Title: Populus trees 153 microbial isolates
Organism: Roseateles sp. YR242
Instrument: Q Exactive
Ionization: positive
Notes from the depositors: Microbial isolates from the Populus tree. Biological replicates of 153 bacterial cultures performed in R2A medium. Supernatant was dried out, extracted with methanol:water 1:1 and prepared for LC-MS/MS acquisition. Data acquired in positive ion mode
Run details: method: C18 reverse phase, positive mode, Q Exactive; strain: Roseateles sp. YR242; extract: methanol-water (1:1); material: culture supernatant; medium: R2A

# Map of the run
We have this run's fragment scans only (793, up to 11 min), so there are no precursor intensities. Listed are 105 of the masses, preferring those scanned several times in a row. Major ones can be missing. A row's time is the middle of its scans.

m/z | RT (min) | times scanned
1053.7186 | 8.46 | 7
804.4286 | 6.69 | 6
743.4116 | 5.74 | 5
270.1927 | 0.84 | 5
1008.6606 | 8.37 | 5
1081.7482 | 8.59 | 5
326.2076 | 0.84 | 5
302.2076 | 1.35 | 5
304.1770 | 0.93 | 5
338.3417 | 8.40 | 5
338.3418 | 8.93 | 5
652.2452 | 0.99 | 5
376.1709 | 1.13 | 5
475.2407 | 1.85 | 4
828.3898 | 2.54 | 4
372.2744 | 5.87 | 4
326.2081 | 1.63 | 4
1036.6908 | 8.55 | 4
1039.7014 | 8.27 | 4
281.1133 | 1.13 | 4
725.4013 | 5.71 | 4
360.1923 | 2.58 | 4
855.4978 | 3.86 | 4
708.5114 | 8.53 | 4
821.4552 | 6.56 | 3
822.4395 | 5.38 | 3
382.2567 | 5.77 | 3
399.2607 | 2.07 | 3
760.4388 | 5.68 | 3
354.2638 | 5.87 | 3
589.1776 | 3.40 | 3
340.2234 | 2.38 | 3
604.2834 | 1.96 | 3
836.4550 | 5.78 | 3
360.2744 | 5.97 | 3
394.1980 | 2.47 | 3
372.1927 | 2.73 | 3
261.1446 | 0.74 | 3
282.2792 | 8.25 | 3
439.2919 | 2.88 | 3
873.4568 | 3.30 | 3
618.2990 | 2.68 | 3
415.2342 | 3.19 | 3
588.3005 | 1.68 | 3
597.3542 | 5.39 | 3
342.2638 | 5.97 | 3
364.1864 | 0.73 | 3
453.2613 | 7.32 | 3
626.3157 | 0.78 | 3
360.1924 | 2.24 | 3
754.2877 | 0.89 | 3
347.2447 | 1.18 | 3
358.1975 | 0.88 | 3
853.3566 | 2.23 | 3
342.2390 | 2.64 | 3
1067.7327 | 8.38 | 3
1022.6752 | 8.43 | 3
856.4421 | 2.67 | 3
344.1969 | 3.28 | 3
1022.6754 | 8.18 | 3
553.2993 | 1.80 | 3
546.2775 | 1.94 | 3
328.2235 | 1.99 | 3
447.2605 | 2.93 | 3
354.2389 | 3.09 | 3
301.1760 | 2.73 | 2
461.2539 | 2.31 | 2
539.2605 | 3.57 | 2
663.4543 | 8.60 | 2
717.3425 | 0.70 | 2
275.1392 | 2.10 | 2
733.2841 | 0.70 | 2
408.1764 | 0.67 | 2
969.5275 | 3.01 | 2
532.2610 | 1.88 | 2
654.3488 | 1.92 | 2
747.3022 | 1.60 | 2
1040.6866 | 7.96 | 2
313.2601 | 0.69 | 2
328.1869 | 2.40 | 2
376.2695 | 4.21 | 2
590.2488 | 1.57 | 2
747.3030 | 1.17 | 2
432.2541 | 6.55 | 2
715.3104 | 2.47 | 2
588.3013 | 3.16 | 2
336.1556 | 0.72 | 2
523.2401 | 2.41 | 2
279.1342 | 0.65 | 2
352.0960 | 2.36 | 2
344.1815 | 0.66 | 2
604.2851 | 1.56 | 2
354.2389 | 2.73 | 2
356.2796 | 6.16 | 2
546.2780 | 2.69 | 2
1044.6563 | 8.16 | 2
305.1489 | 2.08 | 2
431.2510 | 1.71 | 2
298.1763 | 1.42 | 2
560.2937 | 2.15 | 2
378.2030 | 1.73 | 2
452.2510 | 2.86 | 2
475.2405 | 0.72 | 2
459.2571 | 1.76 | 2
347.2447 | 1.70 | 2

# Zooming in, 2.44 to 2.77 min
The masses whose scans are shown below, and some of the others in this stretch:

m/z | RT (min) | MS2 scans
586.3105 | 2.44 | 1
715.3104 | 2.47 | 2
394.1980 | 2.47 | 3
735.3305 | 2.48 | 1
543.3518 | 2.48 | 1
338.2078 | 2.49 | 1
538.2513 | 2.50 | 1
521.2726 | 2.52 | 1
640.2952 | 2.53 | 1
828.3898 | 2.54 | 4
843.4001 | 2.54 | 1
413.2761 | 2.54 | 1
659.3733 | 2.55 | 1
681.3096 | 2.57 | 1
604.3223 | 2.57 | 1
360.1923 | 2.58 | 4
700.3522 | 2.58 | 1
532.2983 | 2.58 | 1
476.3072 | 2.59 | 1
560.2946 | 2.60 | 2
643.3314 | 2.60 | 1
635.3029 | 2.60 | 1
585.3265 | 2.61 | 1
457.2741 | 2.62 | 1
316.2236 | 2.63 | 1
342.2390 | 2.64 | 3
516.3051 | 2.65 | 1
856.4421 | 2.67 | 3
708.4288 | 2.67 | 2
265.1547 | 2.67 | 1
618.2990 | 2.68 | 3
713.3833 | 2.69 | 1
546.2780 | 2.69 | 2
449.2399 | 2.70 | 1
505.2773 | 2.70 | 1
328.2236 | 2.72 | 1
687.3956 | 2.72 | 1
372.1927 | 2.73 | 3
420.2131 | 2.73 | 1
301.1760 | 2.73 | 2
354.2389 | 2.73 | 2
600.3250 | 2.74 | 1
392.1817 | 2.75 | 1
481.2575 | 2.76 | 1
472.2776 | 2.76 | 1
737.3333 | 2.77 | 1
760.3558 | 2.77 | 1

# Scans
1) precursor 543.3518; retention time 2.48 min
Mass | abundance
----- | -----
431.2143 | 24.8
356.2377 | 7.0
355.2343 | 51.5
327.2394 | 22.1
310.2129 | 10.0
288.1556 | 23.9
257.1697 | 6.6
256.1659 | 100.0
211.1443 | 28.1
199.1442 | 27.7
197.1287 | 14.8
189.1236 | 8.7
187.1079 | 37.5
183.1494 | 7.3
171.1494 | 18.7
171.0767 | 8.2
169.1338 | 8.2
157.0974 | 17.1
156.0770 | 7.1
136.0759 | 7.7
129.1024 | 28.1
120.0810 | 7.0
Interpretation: Fragments with one fitting formula: 171.1494 C9H19N2O+, 171.0767 C7H11N2O3+, 169.1338 C9H17N2O+, 157.0974 C7H13N2O2+, 156.0770 C6H10N3O2+, 136.0759 C8H10NO+.

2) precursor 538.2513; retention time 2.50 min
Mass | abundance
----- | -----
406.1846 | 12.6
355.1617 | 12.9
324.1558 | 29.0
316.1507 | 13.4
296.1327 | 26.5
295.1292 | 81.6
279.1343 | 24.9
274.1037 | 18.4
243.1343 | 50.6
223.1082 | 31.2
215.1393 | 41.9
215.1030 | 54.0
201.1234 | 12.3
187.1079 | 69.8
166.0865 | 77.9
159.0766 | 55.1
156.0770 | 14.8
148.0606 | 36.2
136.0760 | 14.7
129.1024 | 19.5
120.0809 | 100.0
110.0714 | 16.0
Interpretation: C24H36N5O9+; most likely C24H35N5O9 as [M+H]+. No structure assigned. Estimated probability 0.93.
Annotated peaks:
  406.1846: C19H26N4O6+•
  355.1617: C15H23N4O6+
  324.1558: C15H22N3O5+
  316.1507: C13H22N3O6+
  295.1292: C14H19N2O5+
  279.1343: C14H19N2O4+
  274.1037: C10H16N3O6+
  243.1343: C11H19N2O4+
  223.1082: C11H15N2O3+
  215.1393: C10H19N2O3+
  215.1030: C9H15N2O4+
  201.1234: C9H17N2O3+
  187.1079: C8H15N2O3+
  166.0865: C9H12NO2+
  159.0766: C6H11N2O3+
  156.0770: C6H10N3O2+
  148.0606: C5H10NO4+
  136.0760: C8H10NO+
  110.0714: C5H8N3+

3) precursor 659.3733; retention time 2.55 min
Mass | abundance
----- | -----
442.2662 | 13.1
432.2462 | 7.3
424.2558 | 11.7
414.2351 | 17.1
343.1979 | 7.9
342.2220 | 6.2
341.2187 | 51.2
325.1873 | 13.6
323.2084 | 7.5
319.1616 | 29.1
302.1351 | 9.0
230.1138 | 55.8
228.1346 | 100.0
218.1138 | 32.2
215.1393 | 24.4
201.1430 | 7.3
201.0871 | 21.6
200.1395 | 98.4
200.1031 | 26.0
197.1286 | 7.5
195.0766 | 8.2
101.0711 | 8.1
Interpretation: C28H51N8O10+; most likely C28H50N8O10 as [M+H]+. No structure assigned. Estimated probability 0.99. Class: Carboxylic acids and derivatives.
Annotated peaks:
  432.2462: C18H34N5O7+
  323.2084: C16H27N4O3+
  230.1138: C9H16N3O4+
  228.1346: C10H18N3O3+
  218.1138: C8H16N3O4+
  215.1393: C10H19N2O3+
  201.0871: C8H13N2O4+
  200.1395: C9H18N3O2+
  200.1031: C8H14N3O3+
  197.1286: C10H17N2O2+
  195.0766: C9H11N2O3+
  101.0711: C4H9N2O+

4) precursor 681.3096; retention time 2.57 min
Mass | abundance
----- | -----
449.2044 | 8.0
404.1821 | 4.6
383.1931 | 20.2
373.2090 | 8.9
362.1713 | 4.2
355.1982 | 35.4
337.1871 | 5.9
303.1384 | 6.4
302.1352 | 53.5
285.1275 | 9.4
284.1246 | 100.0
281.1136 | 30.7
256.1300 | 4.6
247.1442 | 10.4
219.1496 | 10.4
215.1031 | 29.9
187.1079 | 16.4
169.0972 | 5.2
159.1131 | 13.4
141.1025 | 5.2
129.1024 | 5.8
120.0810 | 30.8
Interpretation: C30H45N6O12+; most likely C30H44N6O12 as [M+H]+. No structure assigned. Estimated probability 1.00.
Annotated peaks:
  449.2044: C21H29N4O7+
  404.1821: C20H26N3O6+
  383.1931: C17H27N4O6+
  373.2090: C16H29N4O6+
  362.1713: C18H24N3O5+
  355.1982: C16H27N4O5+
  302.1352: C12H20N3O6+
  284.1246: C12H18N3O5+
  281.1136: C13H17N2O5+
  256.1300: C11H18N3O4+
  247.1442: C14H19N2O2+
  219.1496: C13H19N2O+
  215.1031: C9H15N2O4+
  187.1079: C8H15N2O3+
  169.0972: C8H13N2O2+
  159.1131: C7H15N2O2+
  141.1025: C7H13N2O+

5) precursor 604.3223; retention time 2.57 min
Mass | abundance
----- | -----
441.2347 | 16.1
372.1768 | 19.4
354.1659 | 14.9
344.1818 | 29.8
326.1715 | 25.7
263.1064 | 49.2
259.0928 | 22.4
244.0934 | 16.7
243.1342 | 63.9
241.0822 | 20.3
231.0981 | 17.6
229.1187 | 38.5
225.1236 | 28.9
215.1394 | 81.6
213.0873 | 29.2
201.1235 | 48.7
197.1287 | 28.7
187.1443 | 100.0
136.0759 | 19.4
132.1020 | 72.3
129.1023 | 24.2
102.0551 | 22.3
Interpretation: C26H46N5O11+; most likely C26H45N5O11 as [M+H]+. No structure assigned. Estimated probability 0.92.
Annotated peaks:
  372.1768: C16H26N3O7+
  354.1659: C16H24N3O6+
  344.1818: C15H26N3O6+
  326.1715: C15H24N3O5+
  263.1064: C18H15O2+
  259.0928: C10H15N2O6+
  244.0934: C9H14N3O5+
  243.1342: C11H19N2O4+
  241.0822: C10H13N2O5+
  231.0981: C9H15N2O5+
  229.1187: C10H17N2O4+
  225.1236: C11H17N2O3+
  215.1394: C10H19N2O3+
  213.0873: C9H13N2O4+
  201.1235: C9H17N2O3+
  197.1287: C10H17N2O2+
  187.1443: C9H19N2O2+
  136.0759: C8H10NO+
  132.1020: C6H14NO2+
  102.0551: C4H8NO2+

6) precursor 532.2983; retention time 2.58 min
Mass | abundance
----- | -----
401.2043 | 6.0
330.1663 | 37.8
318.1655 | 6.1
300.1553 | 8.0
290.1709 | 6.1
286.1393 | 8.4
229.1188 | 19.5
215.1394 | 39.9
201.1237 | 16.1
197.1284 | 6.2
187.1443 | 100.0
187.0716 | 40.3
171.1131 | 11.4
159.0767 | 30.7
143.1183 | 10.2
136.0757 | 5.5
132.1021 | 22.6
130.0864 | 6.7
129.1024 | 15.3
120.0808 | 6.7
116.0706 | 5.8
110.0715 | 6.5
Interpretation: C23H42N5O9+; most likely C23H41N5O9 as [M+H]+. No structure assigned. Estimated probability 0.99. Class: Carboxylic acids and derivatives.
Annotated peaks:
  401.2043: C17H29N4O7+
  330.1663: C14H24N3O6+
  318.1655: C13H24N3O6+
  300.1553: C13H22N3O5+
  290.1709: C12H24N3O5+
  286.1393: C12H20N3O5+
  229.1188: C10H17N2O4+
  215.1394: C10H19N2O3+
  201.1237: C9H17N2O3+
  197.1284: C10H17N2O2+
  187.1443: C9H19N2O2+
  187.0716: C7H11N2O4+
  171.1131: C8H15N2O2+
  159.0767: C6H11N2O3+
  143.1183: C7H15N2O+
  136.0757: C8H10NO+
  132.1021: C6H14NO2+
  130.0864: C6H12NO2+
  116.0706: C5H10NO2+
  110.0715: C5H8N3+

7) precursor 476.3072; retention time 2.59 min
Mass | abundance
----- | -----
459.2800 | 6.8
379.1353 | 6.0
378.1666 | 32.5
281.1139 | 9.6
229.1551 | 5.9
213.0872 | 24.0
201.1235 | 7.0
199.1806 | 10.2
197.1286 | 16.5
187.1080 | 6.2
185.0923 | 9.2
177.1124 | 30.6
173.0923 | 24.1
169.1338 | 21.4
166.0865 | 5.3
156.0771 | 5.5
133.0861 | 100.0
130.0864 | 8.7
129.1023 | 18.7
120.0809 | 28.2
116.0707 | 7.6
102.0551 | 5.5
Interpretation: The ion is C20H46NO11+. Estimated probability 0.97.
Annotated peaks:
  459.2800: C20H43O11+ (loss of NH3)
  177.1124: C8H17O4+
  166.0865: C9H12NO2+
  133.0861: C6H13O3+

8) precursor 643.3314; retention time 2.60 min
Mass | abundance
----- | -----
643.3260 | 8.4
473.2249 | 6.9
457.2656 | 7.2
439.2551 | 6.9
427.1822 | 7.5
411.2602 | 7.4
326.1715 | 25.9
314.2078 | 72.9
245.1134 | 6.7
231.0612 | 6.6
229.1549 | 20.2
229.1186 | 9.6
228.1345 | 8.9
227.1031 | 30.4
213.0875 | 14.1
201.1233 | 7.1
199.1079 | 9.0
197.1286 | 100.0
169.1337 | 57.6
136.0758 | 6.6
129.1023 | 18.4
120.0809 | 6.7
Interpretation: Fragments with one fitting formula: 169.1337 C9H17N2O+, 136.0758 C8H10NO+.

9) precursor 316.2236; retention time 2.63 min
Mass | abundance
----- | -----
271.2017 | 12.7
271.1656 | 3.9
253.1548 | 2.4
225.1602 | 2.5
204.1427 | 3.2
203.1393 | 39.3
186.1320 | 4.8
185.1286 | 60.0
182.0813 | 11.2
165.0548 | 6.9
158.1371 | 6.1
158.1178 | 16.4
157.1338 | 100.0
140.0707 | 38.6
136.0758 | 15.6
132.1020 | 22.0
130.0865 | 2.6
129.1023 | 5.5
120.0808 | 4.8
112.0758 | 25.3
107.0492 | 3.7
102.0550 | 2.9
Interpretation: C15H30N3O4+; most likely C15H29N3O4 as [M+H]+. No structure assigned. Estimated probability 0.93.
Annotated peaks:
  271.2017: C14H27N2O3+ (loss of CH3NO)
  203.1393: C9H19N2O3+
  185.1286: C9H17N2O2+
  165.0548: C9H9O3+
  158.1178: C8H16NO2+
  157.1338: C8H17N2O+
  140.0707: C7H10NO2+
  136.0758: C8H10NO+
  132.1020: C6H14NO2+
  112.0758: C6H10NO+

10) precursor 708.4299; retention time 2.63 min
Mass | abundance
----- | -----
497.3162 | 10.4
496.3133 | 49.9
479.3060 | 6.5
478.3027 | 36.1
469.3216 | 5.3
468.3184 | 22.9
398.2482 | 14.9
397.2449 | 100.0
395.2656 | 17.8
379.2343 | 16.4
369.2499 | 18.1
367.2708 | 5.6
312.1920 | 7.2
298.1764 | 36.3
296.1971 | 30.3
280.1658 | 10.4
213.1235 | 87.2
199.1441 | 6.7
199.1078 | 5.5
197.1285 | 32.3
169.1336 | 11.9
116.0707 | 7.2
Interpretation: [M+H]+ of C34H57N7O9; probably CC(C)C(NC(=O)C(NC(=O)C1CCCN1C(=O)C(N)C(C)O)C(C)C)C(=O)NC(C(=O)N1CCCC1C(=O)N1CCCC1C(=O)O)C(C)C or a near isomer. Estimated probability 0.80.
Annotated peaks:
  496.3133: C24H42N5O6+
  312.1920: C15H26N3O4+
  298.1764: C14H24N3O4+
  296.1971: C15H26N3O3+
  280.1658: C14H22N3O3+
  213.1235: C10H17N2O3+
  199.1441: C10H19N2O2+
  199.1078: C9H15N2O3+
  197.1285: C10H17N2O2+
  169.1336: C9H17N2O+
  116.0707: C5H10NO2+

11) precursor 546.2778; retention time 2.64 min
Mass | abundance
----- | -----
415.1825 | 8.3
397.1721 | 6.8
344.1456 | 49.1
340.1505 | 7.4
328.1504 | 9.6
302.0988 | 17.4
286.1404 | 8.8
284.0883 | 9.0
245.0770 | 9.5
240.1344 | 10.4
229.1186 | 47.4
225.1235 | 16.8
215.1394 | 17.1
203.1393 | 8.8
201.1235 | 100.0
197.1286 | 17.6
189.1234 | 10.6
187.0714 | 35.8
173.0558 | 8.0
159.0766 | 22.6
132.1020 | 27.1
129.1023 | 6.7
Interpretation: C23H40N5O10+; most likely C23H39N5O10 as [M+H]+. No structure assigned. Estimated probability 0.99.
Annotated peaks:
  415.1825: C17H27N4O8+
  397.1721: C17H25N4O7+
  344.1456: C14H22N3O7+
  340.1505: C15H22N3O6+
  328.1504: C14H22N3O6+
  302.0988: C11H16N3O7+
  286.1404: C12H20N3O5+
  284.0883: C11H14N3O6+
  245.0770: C9H13N2O6+
  240.1344: C11H18N3O3+
  229.1186: C10H17N2O4+
  225.1235: C11H17N2O3+
  215.1394: C10H19N2O3+
  203.1393: C9H19N2O3+
  201.1235: C9H17N2O3+
  197.1286: C10H17N2O2+
  189.1234: C8H17N2O3+
  187.0714: C7H11N2O4+
  173.0558: C6H9N2O4+
  159.0766: C6H11N2O3+
  132.1020: C6H14NO2+

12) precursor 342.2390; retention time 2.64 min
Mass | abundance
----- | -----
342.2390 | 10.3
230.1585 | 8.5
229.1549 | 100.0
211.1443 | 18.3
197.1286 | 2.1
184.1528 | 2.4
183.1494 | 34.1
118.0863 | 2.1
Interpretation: [M+H]+ of C17H31N3O4: diprotin A, CCC(C)C(N)C(=O)N1CCCC1C(=O)NC(C(=O)O)C(C)CC, or an isomer much like it. Estimated probability 0.97. Class: Carboxylic acids and derivatives.
Structure candidates for C17H31N3O4 [M+H]+, most likely first:
  diprotin A, CCC(C)C(N)C(=O)N1CCCC1C(=O)NC(C(=O)O)C(C)CC 0.19
  Leu-Pro-Ile, CCC(C)C(NC(=O)C1CCCN1C(=O)C(N)CC(C)C)C(=O)O 0.07
  Ile-Pro-Leu, CCC(C)C(N)C(=O)N1CCCC1C(=O)NC(CC(C)C)C(=O)O 0.06
  Leu-Pro-Leu, CC(C)CC(N)C(=O)N1CCCC1C(=O)NC(CC(C)C)C(=O)O 0.05
  something else 0.63
Annotated peaks:
  342.2390: precursor
  229.1549: C11H21N2O3+
  211.1443: C11H19N2O2+
  183.1494: C10H19N2O+

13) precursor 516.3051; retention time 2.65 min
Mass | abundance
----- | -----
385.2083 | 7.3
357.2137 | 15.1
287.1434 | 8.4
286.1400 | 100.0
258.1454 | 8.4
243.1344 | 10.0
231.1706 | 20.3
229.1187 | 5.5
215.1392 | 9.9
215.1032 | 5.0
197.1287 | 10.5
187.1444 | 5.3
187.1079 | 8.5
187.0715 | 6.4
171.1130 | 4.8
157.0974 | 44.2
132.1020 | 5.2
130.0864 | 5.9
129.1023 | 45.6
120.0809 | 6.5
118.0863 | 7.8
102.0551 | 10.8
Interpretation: C23H42N5O8+; most likely C23H41N5O8 as [M+H]+. No structure assigned. Estimated probability 0.99. Class: Carboxylic acids and derivatives.
Annotated peaks:
  385.2083: C17H29N4O6+
  357.2137: C16H29N4O5+
  286.1400: C12H20N3O5+
  258.1454: C11H20N3O4+
  243.1344: C11H19N2O4+
  231.1706: C11H23N2O3+
  229.1187: C10H17N2O4+
  215.1392: C10H19N2O3+
  215.1032: C9H15N2O4+
  197.1287: C10H17N2O2+
  187.1444: C9H19N2O2+
  187.1079: C8H15N2O3+
  187.0715: C7H11N2O4+
  171.1130: C8H15N2O2+
  157.0974: C7H13N2O2+
  132.1020: C6H14NO2+
  130.0864: C6H12NO2+
  118.0863: C5H12NO2+
  102.0551: C4H8NO2+

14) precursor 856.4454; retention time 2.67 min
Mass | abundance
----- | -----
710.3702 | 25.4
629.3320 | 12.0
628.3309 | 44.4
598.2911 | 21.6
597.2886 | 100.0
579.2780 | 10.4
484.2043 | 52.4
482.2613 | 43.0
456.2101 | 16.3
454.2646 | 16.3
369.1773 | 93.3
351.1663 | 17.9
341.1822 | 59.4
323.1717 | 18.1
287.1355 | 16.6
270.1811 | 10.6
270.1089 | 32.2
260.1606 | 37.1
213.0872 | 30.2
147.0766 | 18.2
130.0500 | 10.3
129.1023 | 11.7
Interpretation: Fragments with one fitting formula: 147.0766 C5H11N2O3+, 130.0500 C5H8NO3+.

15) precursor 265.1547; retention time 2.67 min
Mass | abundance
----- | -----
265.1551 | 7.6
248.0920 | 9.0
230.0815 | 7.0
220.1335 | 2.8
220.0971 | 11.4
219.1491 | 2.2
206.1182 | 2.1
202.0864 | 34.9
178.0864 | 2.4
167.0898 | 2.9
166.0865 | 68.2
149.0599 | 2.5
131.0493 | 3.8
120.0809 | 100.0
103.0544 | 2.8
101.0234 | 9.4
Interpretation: C14H21N2O3+; most likely C14H20N2O3 as [M+H]+. No structure assigned. Estimated probability 0.98. Class: Carboxylic acids and derivatives.
Structure candidates for C14H20N2O3 [M+H]+, most likely first:
  Valylphenylalanine, CC(C)C(N)C(=O)NC(Cc1ccccc1)C(=O)O 0.14
  2-(5-aminopentanoylamino)-3-phenylpropanoic acid, NCCCCC(=O)NC(Cc1ccccc1)C(=O)O 0.04
  something else 0.82
Annotated peaks:
  265.1551: precursor
  220.0971: C12H14NO3+ (loss of C2H7N)
  202.0864: C12H12NO2+
  166.0865: C9H12NO2+ (loss of C5H9NO)
  101.0234: C4H5O3+

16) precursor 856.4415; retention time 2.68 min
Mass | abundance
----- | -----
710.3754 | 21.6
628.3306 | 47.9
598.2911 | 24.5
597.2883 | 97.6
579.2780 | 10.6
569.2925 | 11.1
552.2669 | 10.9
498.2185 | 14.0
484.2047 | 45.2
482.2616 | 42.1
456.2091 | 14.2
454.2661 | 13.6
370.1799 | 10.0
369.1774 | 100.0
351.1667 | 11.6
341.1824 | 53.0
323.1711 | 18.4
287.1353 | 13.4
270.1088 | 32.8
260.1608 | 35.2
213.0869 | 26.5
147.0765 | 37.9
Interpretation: Fragments with one fitting formula: 147.0765 C5H11N2O3+.

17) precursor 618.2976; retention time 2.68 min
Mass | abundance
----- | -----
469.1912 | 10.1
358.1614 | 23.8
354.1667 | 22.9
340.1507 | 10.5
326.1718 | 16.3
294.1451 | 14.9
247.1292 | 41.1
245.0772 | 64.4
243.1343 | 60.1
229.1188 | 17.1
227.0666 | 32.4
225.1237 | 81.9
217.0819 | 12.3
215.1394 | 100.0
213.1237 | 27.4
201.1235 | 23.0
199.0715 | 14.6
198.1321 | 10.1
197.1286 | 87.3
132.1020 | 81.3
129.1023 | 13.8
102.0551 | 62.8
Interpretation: C26H44N5O12+; most likely C26H43N5O12 as [M+H]+. No structure assigned. Estimated probability 0.99.
Annotated peaks:
  469.1912: C17H31N3O12+•
  358.1614: C15H24N3O7+
  354.1667: C16H24N3O6+
  340.1507: C15H22N3O6+
  326.1718: C15H24N3O5+
  294.1451: C14H20N3O4+
  247.1292: C10H19N2O5+
  245.0772: C9H13N2O6+
  243.1343: C11H19N2O4+
  229.1188: C10H17N2O4+
  227.0666: C9H11N2O5+
  225.1237: C11H17N2O3+
  217.0819: C8H13N2O5+
  215.1394: C10H19N2O3+
  213.1237: C10H17N2O3+
  201.1235: C9H17N2O3+
  199.0715: C8H11N2O4+
  197.1286: C10H17N2O2+
  132.1020: C6H14NO2+
  102.0551: C4H8NO2+

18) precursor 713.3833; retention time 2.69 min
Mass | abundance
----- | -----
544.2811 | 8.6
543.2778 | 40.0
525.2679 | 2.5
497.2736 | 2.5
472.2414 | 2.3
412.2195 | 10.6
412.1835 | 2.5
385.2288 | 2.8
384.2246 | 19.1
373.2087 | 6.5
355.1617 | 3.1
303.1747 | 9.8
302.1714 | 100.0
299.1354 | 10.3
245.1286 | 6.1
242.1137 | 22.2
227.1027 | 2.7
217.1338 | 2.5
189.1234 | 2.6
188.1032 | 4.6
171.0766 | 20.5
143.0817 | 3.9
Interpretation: The ion is C34H54N6NaO9+. This ion alone may not settle the call. Estimated probability 0.93.
Annotated peaks:
  302.1714: C13H24N3O5+
  299.1354: C12H19N4O5+
  245.1286: C14H17N2O2+
  242.1137: C10H16N3O4+
  188.1032: C7H14N3O3+
  171.0766: C7H11N2O3+

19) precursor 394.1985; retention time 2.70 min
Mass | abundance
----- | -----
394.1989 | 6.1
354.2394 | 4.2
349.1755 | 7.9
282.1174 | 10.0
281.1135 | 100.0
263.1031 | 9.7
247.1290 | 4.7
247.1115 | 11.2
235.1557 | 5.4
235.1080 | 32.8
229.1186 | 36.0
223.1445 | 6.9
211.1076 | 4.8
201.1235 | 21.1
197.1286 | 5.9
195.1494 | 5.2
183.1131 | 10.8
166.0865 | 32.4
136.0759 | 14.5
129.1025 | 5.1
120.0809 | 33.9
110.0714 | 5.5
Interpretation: [M+H]+ of C19H27N3O6; a weak lead is Leu-Asp-Phe, CC(C)CC(N)C(=O)NC(CC(=O)O)C(=O)NC(Cc1ccccc1)C(=O)O or something close to it. Estimated probability 0.50.
Annotated peaks:
  394.1989: precursor
  349.1755: C18H25N2O5+ (loss of CH3NO)
  281.1135: C13H17N2O5+
  263.1031: C13H15N2O4+
  247.1290: C10H19N2O5+
  247.1115: C18H15O+
  235.1080: C12H15N2O3+
  229.1186: C10H17N2O4+
  223.1445: C12H19N2O2+
  211.1076: C10H15N2O3+
  201.1235: C9H17N2O3+
  197.1286: C10H17N2O2+
  195.1494: C11H19N2O+
  183.1131: C9H15N2O2+
  166.0865: C9H12NO2+
  136.0759: C8H10NO+
  110.0714: C5H8N3+

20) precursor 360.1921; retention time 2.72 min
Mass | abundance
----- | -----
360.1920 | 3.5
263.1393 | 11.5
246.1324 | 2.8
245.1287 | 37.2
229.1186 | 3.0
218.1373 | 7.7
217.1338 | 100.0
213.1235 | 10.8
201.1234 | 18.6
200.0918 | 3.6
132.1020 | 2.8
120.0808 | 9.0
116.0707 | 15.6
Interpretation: [M+H]+ of C19H25N3O4; a weak lead is Pro-Phe-Pro, O=C(NC(Cc1ccccc1)C(=O)N1CCCC1C(=O)O)C1CCCN1 or something close to it. Estimated probability 0.51. Class: Polypeptides.
Structure candidates for C19H25N3O4 [M+H]+, most likely first:
  Pro-Phe-Pro, O=C(NC(Cc1ccccc1)C(=O)N1CCCC1C(=O)O)C1CCCN1 0.28
  Phe-Pro-Pro, NC(Cc1ccccc1)C(=O)N1CCCC1C(=O)N1CCCC1C(=O)O 0.22
  something else 0.50
Annotated peaks:
  360.1920: precursor
  263.1393: C14H19N2O3+ (loss of C5H7NO)
  245.1287: C14H17N2O2+
  217.1338: C13H17N2O+
  213.1235: C10H17N2O3+
  201.1234: C9H17N2O3+
  116.0707: C5H10NO2+

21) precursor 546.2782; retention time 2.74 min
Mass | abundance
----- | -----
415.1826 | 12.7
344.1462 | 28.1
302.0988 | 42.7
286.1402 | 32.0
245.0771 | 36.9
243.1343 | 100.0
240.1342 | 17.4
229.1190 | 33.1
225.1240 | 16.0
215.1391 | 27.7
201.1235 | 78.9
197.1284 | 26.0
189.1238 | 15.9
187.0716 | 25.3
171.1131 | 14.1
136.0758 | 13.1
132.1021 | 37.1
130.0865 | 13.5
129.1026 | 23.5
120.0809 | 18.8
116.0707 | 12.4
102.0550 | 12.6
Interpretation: C23H40N5O10+; most likely C23H39N5O10 as [M+H]+. No structure assigned. A better scan would help confirm this. Estimated probability 0.87.
Annotated peaks:
  415.1826: C17H27N4O8+
  344.1462: C14H22N3O7+
  302.0988: C11H16N3O7+
  286.1402: C12H20N3O5+
  245.0771: C9H13N2O6+
  243.1343: C11H19N2O4+
  240.1342: C11H18N3O3+
  229.1190: C10H17N2O4+
  225.1240: C11H17N2O3+
  215.1391: C10H19N2O3+
  201.1235: C9H17N2O3+
  197.1284: C10H17N2O2+
  189.1238: C8H17N2O3+
  187.0716: C7H11N2O4+
  171.1131: C8H15N2O2+
  136.0758: C8H10NO+
  132.1021: C6H14NO2+
  130.0865: C6H12NO2+
  116.0707: C5H10NO2+
  102.0550: C4H8NO2+

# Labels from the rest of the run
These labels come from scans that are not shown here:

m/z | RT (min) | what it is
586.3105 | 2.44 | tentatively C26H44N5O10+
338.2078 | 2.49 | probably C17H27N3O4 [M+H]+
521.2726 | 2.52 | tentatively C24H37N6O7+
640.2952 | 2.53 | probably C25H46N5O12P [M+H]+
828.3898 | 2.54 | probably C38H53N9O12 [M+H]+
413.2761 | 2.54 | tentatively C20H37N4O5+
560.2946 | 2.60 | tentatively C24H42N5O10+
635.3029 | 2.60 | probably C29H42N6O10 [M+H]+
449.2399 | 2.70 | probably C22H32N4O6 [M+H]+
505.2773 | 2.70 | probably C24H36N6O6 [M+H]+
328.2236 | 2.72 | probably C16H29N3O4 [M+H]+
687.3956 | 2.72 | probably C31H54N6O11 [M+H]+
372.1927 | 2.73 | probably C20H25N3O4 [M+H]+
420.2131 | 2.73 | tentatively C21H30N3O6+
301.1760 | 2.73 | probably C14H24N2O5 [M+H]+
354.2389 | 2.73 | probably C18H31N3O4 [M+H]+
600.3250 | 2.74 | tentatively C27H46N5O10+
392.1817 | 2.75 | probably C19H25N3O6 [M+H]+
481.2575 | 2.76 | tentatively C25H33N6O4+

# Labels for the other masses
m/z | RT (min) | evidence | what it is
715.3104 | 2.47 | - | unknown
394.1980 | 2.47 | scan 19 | tentatively Leu-Asp-Phe or an isomer, C19H27N3O6 [M+H]+
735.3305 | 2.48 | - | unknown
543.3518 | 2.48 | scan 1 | unknown
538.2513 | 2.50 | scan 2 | probably C24H35N5O9 [M+H]+
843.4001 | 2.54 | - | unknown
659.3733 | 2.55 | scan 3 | probably C28H50N8O10 [M+H]+
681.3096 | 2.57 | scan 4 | probably C30H44N6O12 [M+H]+
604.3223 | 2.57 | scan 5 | probably C26H45N5O11 [M+H]+
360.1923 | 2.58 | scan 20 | tentatively Pro-Phe-Pro or an isomer, C19H25N3O4 [M+H]+
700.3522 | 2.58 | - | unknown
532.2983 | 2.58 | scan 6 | probably C23H41N5O9 [M+H]+
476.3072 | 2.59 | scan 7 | C20H46NO11+
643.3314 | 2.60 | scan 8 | unknown
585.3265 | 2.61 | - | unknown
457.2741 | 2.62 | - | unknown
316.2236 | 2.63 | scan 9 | probably C15H29N3O4 [M+H]+
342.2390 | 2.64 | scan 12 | diprotin A or an isomer, C17H31N3O4 [M+H]+
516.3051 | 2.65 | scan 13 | probably C23H41N5O8 [M+H]+
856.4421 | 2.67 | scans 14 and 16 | unknown
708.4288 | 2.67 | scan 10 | likely CC(C)C(NC(=O)C(NC(=O)C1CCCN1C(=O)C(N)C(C)O)C(C)C)C(=O)NC(C(=O)N1CCCC1C(=O)N1CCCC1C(=O)O)C(C)C or an isomer, C34H57N7O9 [M+H]+
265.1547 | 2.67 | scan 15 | probably C14H20N2O3 [M+H]+
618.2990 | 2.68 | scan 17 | probably C26H43N5O12 [M+H]+
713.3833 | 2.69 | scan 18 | probably C34H54N6NaO9+
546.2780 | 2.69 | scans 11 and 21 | probably C23H39N5O10 [M+H]+
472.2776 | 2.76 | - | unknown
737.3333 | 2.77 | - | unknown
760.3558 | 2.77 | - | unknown